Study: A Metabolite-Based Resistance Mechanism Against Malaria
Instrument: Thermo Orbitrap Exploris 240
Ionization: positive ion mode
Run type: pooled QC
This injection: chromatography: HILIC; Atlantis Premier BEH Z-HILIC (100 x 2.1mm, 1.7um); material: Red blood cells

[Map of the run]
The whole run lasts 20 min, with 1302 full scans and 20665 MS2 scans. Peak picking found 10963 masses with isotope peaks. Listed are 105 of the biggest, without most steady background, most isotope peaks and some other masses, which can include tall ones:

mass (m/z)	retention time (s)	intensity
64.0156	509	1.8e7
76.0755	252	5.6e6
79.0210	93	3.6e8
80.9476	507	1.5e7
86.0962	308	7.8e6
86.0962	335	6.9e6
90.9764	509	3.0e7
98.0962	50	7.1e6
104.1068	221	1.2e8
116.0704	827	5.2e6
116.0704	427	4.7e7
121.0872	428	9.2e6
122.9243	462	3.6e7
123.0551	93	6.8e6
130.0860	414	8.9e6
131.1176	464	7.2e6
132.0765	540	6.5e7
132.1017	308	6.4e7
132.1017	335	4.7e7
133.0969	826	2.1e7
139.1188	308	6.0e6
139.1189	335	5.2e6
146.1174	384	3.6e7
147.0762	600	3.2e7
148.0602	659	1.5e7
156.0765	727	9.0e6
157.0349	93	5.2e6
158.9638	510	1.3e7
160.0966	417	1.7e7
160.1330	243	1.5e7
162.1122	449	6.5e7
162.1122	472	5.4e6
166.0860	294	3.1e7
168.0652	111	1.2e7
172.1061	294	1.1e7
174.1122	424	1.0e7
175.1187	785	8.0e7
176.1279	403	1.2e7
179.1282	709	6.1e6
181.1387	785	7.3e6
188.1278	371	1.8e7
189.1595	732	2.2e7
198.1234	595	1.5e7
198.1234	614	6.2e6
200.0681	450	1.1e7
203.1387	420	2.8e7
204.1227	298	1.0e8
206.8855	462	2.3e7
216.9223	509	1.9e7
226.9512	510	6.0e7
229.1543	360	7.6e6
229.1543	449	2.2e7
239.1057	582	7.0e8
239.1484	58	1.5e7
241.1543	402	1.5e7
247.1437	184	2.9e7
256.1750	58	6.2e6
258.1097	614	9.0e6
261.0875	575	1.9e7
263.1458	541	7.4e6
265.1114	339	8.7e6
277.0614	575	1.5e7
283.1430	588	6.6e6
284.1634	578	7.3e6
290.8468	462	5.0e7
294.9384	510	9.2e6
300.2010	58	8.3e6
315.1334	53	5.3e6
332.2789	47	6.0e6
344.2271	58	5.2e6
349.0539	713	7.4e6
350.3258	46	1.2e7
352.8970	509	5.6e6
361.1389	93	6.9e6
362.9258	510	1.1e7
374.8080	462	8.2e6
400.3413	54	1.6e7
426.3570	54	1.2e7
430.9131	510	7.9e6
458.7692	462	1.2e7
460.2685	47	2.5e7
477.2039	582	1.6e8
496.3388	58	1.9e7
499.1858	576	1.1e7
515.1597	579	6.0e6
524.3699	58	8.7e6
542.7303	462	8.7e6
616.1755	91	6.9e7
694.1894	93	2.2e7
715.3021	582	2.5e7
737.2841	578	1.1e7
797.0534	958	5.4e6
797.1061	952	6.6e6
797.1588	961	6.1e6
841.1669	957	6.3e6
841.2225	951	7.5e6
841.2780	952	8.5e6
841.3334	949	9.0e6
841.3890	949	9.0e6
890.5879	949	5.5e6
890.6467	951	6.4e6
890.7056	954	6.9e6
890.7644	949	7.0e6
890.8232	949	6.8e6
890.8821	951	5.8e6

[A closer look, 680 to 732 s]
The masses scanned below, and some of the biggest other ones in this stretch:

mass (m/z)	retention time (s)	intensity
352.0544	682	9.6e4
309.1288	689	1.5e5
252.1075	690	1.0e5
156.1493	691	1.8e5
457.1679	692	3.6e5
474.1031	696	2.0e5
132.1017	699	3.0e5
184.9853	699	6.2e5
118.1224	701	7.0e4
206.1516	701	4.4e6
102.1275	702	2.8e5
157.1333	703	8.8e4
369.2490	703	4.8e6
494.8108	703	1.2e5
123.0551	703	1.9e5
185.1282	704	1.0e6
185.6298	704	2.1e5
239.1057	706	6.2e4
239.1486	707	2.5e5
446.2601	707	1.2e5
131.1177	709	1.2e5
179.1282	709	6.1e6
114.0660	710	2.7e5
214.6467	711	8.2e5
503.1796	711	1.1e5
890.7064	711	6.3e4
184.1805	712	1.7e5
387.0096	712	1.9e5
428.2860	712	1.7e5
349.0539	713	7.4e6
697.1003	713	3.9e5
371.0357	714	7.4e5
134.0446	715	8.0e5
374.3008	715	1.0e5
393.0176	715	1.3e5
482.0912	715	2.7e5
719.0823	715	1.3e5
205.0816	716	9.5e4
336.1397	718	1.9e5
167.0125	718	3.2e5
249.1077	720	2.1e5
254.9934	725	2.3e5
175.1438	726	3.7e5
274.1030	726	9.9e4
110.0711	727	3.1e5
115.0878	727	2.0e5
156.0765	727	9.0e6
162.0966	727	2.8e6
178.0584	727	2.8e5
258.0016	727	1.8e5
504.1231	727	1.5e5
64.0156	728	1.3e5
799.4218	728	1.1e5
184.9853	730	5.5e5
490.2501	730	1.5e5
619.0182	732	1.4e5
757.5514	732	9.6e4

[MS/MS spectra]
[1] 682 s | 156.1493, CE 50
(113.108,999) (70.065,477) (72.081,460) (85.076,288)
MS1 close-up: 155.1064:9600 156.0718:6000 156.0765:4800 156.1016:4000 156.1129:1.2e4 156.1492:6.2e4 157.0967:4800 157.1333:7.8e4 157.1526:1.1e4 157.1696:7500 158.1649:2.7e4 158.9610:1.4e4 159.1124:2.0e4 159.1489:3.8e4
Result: The ion is C8H18N3+.
Peak formulas, by exact mass:
70.065: C4H8N+ (loss of C4H10N2)
72.081: C4H10N+ (loss of C4H8N2)
85.076: C4H9N2+ (loss of C4H9N)
113.108: C6H13N2+ (loss of C2H5N)

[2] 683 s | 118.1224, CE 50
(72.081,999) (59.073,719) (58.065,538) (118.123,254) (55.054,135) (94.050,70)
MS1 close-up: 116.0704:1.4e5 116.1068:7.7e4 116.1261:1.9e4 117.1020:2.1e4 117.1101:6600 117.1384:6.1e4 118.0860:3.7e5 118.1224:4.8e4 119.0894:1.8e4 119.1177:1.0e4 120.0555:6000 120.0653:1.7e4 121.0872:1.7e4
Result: The ion is C6H16NO+. Likely class: Organonitrogen compounds.
Structure candidates for C6H16NO [M]+, most likely first:
0.10 2-methylcholine, CC(O)C[N+](C)(C)C
0.90 none of these
Peak formulas, by exact mass:
55.054: C4H7+
58.065: C3H8N+ (loss of C3H8O)
72.081: C4H10N+ (loss of C2H6O)
118.123: C6H16NO+ (precursor)

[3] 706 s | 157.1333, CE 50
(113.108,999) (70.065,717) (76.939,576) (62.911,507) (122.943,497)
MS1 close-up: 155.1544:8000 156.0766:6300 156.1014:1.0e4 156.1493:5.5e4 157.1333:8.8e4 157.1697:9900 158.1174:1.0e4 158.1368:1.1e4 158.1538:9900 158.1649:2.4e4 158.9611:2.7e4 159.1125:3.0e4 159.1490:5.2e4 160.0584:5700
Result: C8H17N2O+; most likely C8H16N2O as [M+H]+. No structure assigned.
Peak formulas, by exact mass:
70.065: C4H8N+ (loss of C4H9NO)
113.108: C6H13N2+ (loss of C2H4O)

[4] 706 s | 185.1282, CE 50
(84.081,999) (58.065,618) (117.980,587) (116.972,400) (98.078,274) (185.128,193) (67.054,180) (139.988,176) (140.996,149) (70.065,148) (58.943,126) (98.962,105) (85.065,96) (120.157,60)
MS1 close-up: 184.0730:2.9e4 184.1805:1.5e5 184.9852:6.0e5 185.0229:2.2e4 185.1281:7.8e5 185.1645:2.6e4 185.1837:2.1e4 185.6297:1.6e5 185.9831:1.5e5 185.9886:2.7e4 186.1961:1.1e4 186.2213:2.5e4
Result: Likely multiply charged ion. Another ion of the same compound would help confirm this.

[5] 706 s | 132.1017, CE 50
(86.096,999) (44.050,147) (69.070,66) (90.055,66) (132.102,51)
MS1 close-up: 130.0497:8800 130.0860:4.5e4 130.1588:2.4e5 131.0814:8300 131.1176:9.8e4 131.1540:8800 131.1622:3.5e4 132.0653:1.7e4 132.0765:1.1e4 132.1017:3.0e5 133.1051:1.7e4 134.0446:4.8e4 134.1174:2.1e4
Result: Likely Leucine, CC(C)CC(N)C(=O)O or a close isomer (C6H13NO2, [M+H]+). Likely class: Carboxylic acids and derivatives.
Peak formulas, by exact mass:
44.050: C2H6N+ (loss of C4H8O2)
69.070: C5H9+ (loss of CH5NO2)
86.096: C5H12N+ (loss of CH2O2)
90.055: C3H8NO2+ (loss of C3H6)
132.102: C6H14NO2+ (precursor)

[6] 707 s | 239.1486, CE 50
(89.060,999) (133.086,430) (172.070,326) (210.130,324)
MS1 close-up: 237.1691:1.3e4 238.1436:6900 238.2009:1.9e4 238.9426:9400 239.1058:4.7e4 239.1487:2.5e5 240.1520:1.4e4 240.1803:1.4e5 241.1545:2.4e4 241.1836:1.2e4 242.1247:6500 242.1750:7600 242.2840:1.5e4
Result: Tentatively pentaethylene glycol, OCCOCCOCCOCCOCCO (C10H22O6, [M+H]+).
Structure candidates for C10H22O6 [M+H]+, most likely first:
0.59 pentaethylene glycol, OCCOCCOCCOCCOCCO
0.41 none of these
Peak formulas, by exact mass:
89.060: C4H9O2+
133.086: C6H13O3+

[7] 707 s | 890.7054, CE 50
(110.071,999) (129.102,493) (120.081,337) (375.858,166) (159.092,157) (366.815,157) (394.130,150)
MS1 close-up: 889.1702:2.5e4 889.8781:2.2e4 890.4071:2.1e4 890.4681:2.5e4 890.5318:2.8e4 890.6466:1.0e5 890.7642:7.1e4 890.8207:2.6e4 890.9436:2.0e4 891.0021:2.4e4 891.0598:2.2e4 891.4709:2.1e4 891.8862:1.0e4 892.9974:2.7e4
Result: Small ions: 159.092 C10H11N2+, 129.102 C6H13N2O+, 120.081 C8H10N+, 110.071 C5H8N3+.

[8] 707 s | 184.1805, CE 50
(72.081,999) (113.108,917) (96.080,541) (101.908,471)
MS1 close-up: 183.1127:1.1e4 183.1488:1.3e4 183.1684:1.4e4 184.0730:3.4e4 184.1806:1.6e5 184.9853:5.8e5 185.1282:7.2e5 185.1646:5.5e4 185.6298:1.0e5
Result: C10H22N3+; most likely C10H21N3 as [M+H]+. No structure assigned.
Structure candidates for C10H21N3 [M+H]+, most likely first:
0.28 N'-(3,4,5,6-tetrahydro-2H-azepin-7-yl)butane-1,4-diamine, NCCCCNC1=NCCCCC1
0.72 none of these
Peak formulas, by exact mass:
72.081: C4H10N+
96.080: C6H10N+ (loss of C4H12N2)
113.108: C6H13N2+ (loss of C4H9N)

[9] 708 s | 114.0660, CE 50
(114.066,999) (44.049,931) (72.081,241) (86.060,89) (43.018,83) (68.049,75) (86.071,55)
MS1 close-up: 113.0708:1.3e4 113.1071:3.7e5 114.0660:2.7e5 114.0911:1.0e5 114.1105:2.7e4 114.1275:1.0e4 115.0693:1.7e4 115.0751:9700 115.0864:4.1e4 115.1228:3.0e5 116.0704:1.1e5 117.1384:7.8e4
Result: Likely Creatinine, CN1CC(=O)NC1=N (C4H7N3O, [M+H]+). Likely class: Carboxylic acids and derivatives.
Structure candidates for C4H7N3O [M+H]+, most likely first:
0.87 Creatinine, CN1CC(=O)NC1=N
0.13 none of these
Peak formulas, by exact mass:
43.018: C2H3O+ (loss of C2H5N3)
44.049: C2H6N+ (loss of C2H2N2O)
86.071: C3H8N3+ (loss of CO)
114.066: C4H8N3O+ (precursor)

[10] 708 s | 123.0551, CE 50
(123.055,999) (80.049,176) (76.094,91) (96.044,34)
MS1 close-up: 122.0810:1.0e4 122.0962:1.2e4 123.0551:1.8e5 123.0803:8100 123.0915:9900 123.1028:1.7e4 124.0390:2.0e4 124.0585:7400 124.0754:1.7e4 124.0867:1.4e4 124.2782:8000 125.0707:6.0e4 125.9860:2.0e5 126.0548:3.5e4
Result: C6H7N2O+; most likely C6H6N2O as [M+H]+. No structure assigned.
Structure candidates for C6H6N2O [M+H]+, most likely first:
0.49 Nicotinamide, NC(=O)c1cccnc1
0.09 Isonicotinamide, NC(=O)c1ccncc1
0.42 none of these
Peak formulas, by exact mass:
80.049: C5H6N+ (loss of HNCO)
96.044: C5H6NO+ (loss of HCN)
123.055: C6H7N2O+ (precursor)

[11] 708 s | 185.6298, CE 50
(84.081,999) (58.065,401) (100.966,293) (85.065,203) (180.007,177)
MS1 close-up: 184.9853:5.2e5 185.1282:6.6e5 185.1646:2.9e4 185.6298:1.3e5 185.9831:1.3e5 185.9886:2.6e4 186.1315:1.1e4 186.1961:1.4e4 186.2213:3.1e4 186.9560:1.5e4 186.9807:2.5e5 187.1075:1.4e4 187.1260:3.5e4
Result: Unassigned. The spectrum may be mixed.

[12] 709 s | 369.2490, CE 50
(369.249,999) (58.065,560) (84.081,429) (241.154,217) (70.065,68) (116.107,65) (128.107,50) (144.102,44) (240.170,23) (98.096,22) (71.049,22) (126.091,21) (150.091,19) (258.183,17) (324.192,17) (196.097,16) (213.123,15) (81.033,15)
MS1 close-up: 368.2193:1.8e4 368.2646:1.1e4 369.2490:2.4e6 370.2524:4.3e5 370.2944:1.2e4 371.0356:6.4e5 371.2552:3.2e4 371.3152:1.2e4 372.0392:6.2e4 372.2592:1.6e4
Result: Tentative composition C18H33N4O4+.
Peak formulas, by exact mass:
58.065: C3H8N+
70.065: C4H8N+
84.081: C5H10N+
116.107: C6H14NO+
128.107: C7H14NO+
144.102: C7H14NO2+
240.170: C12H22N3O2+
241.154: C12H21N2O3+
369.249: C18H33N4O4+ (precursor)

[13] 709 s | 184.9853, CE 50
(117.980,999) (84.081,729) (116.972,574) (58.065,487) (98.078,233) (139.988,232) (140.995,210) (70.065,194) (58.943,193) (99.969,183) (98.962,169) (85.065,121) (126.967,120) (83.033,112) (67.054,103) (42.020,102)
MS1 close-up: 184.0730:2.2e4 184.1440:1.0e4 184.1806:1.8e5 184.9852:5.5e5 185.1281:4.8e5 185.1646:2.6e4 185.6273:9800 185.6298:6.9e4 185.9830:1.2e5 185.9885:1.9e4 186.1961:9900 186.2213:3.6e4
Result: Likely inorganic or metal-containing ion. This scan alone may not settle the call.

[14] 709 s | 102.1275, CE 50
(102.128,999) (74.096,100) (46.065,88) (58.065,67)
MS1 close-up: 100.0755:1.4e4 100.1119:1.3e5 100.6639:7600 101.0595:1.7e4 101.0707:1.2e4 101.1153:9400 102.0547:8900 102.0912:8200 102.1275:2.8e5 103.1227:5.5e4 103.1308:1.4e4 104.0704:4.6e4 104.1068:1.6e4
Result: Likely Triethylamine, CCN(CC)CC (C6H15N, [M+H]+). Likely class: Organonitrogen compounds.
Structure candidates for C6H15N [M+H]+, most likely first:
0.71 Triethylamine, CCN(CC)CC
0.29 none of these
Peak formulas, by exact mass:
46.065: C2H8N+ (loss of C4H8)
58.065: C3H8N+ (loss of C3H8)
74.096: C4H12N+ (loss of C2H4)
102.128: C6H16N+ (precursor)

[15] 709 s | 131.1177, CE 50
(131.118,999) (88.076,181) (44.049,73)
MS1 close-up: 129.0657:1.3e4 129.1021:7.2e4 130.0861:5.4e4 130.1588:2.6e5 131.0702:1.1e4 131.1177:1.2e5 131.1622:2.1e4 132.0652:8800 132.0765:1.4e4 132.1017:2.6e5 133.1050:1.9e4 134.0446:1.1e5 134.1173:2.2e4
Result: C6H15N2O+; most likely C6H14N2O as [M+H]+. No structure assigned. This scan alone may not settle the call.
Structure candidates for C6H14N2O [M+H]+, most likely first:
0.13 1-Piperazineethanol, OCCN1CCNCC1
0.87 none of these
Peak formulas, by exact mass:
44.049: C2H6N+ (loss of C4H9NO)
88.076: C4H10NO+ (loss of C2H5N)
131.118: C6H15N2O+ (precursor)

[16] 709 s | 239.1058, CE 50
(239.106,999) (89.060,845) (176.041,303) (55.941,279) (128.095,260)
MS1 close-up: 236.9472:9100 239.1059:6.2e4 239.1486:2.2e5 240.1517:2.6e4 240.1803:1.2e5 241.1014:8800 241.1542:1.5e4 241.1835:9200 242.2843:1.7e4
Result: Tentatively 4-(2-Hydroxyethyl)-1-piperazineethanesulfonic acid, O=S(=O)(O)CCN1CCN(CCO)CC1 (C8H18N2O4S, [M+H]+). This scan alone may not settle the call. The spectrum may be mixed.
Structure candidates for C8H18N2O4S [M+H]+, most likely first:
0.51 4-(2-Hydroxyethyl)-1-piperazineethanesulfonic acid, O=S(=O)(O)CCN1CCN(CCO)CC1
0.49 none of these
Peak formulas, by exact mass:
89.060: C4H9O2+
239.106: C8H19N2O4S+ (precursor)

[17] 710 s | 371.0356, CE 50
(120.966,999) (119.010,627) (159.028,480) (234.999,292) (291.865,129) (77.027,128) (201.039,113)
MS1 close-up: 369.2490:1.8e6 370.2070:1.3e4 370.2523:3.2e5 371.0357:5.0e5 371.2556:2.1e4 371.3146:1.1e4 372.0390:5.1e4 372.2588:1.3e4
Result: Likely Inosine-5'-monophosphate, O=c1nc[nH]c2c1ncn2C1OC(COP(=O)(O)O)C(O)C1O (C10H13N4O8P, [M+Na]+). Likely class: Purine nucleotides.
Structure candidates for C10H13N4O8P [M+Na]+, most likely first:
0.73 Inosine-5'-monophosphate, O=c1nc[nH]c2c1ncn2C1OC(COP(=O)(O)O)C(O)C1O
0.27 none of these
Peak formulas, by exact mass:
119.010: C5H4NaO2+

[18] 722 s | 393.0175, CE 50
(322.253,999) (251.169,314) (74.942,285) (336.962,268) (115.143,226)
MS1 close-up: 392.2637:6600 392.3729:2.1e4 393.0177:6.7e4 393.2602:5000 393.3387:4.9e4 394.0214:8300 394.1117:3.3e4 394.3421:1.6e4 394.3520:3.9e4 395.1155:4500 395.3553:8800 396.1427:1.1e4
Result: This mass peaks at the same time as that of scan 17, and together they fit one molecule, C10H13N4O8P, as [M+Na]+ there and [M+2Na-H]+ here. Going by this scan only: Likely inorganic or metal-containing ion. This scan alone may not settle the call.

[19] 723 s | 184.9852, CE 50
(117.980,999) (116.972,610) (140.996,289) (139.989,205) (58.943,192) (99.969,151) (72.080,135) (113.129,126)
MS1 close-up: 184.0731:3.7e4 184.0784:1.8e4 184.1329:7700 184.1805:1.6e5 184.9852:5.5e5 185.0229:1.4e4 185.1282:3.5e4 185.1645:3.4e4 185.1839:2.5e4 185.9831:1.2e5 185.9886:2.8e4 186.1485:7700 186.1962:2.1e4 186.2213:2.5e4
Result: Likely inorganic or metal-containing ion.

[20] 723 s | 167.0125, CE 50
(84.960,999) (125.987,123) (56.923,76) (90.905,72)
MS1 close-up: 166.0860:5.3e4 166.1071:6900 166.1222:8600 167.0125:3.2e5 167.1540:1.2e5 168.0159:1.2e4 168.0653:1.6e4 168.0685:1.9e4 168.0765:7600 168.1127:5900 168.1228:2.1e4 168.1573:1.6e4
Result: Likely inorganic or metal-containing ion.

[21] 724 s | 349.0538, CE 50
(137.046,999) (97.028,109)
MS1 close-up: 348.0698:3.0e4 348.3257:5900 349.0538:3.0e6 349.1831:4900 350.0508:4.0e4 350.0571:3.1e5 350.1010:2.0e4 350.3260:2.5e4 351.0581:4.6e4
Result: This mass peaks at the same time as that of scan 17, and the two masses fit one molecule, C10H13N4O8P, as [M+Na]+ there and [M+H]+ here. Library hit: Inosine-5'-monophosphate; C10H13N4O8P; [M+H]+; O=P(O)(O)OCC1OC(n2cnc3c(O)ncnc32)C(O)C1O. Class: Purine nucleotides.
Peak formulas, by exact mass:
97.028: C5H5O2+
137.046: C5H5N4O+ (piece *n1cnc2c(O)ncnc21)

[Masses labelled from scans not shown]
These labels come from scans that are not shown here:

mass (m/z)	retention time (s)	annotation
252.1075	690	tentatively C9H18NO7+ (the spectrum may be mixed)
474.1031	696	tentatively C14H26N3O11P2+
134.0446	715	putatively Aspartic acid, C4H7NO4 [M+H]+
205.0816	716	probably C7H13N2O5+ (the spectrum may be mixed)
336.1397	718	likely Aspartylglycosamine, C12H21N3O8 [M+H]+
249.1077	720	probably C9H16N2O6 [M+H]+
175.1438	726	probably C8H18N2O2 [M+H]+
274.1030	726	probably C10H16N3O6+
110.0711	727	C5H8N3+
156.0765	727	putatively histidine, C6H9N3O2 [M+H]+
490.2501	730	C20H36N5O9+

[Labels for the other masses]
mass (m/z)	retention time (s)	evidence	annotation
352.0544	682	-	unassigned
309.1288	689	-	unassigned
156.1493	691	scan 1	C8H18N3+
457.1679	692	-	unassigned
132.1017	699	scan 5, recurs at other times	likely Leucine or an isomer, C6H13NO2 [M+H]+ (perhaps background, or a peak's tail)
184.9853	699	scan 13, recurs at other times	probably an inorganic or metal-containing ion (perhaps background, or a peak's tail)
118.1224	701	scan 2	C6H16NO+
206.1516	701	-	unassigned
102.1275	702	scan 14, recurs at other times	likely Triethylamine, C6H15N [M+H]+, usually a lab contaminant (perhaps background, or a peak's tail)
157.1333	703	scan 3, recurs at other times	probably C8H16N2O [M+H]+ (perhaps background, or a peak's tail)
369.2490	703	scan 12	tentatively C18H33N4O4+
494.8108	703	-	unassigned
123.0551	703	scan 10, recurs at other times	probably C6H6N2O [M+H]+ (perhaps background, or a peak's tail)
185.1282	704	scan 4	probably a multiply charged ion
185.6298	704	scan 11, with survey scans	probably an isotope peak of 185.1282
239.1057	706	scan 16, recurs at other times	tentatively 4-(2-Hydroxyethyl)-1-piperazineethanesulfonic acid, C8H18N2O4S [M+H]+ (the spectrum may be mixed), usually a lab contaminant (perhaps background, or a peak's tail)
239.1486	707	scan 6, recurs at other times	tentatively pentaethylene glycol, C10H22O6 [M+H]+, usually a lab contaminant (perhaps background, or a peak's tail)
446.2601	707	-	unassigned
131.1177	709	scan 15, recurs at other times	probably C6H14N2O [M+H]+ (perhaps background, or a peak's tail)
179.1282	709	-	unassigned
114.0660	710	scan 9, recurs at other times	likely Creatinine, C4H7N3O [M+H]+ (perhaps background, or a peak's tail)
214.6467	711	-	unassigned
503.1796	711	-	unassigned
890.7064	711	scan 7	unassigned
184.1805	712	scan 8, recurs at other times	probably C10H21N3 [M+H]+ (perhaps background, or a peak's tail)
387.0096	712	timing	probably [M+K]+ of the molecule that gives 349.0539 (putatively Inosine-5'-monophosphate)
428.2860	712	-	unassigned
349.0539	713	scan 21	putatively Inosine-5'-monophosphate, C10H13N4O8P [M+H]+
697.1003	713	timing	probably [2M+H]+ of the molecule that gives 349.0539 (putatively Inosine-5'-monophosphate)
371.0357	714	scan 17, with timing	probably [M+Na]+ of the molecule that gives 349.0539 (putatively Inosine-5'-monophosphate)
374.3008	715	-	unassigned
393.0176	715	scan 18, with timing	probably [M+2Na-H]+ of the molecule that gives 349.0539 (putatively Inosine-5'-monophosphate)
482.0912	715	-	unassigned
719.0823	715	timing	probably [2M+Na]+ of the molecule that gives 349.0539 (putatively Inosine-5'-monophosphate)
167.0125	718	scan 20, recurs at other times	probably an inorganic or metal-containing ion (perhaps background, or a peak's tail)
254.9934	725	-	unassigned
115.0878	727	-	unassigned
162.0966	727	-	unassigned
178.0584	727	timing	probably [M+Na]+ of the molecule that gives 156.0765 (putatively histidine)
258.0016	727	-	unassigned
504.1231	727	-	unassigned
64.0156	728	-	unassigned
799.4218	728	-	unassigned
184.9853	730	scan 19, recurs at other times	probably an inorganic or metal-containing ion (perhaps background, or a peak's tail)
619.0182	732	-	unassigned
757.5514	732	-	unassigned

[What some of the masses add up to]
- At 713 s, 6 masses probably come from one molecule, putatively Inosine-5'-monophosphate (C10H13N4O8P): 349.0539 [M+H]+, 371.0357 [M+Na]+, 387.0096 [M+K]+, 393.0176 [M+2Na-H]+, 697.1003 [2M+H]+ and 719.0823 [2M+Na]+.
- At 727 s, 2 masses probably come from one molecule, putatively histidine (C6H9N3O2): 156.0765 [M+H]+ and 178.0584 [M+Na]+.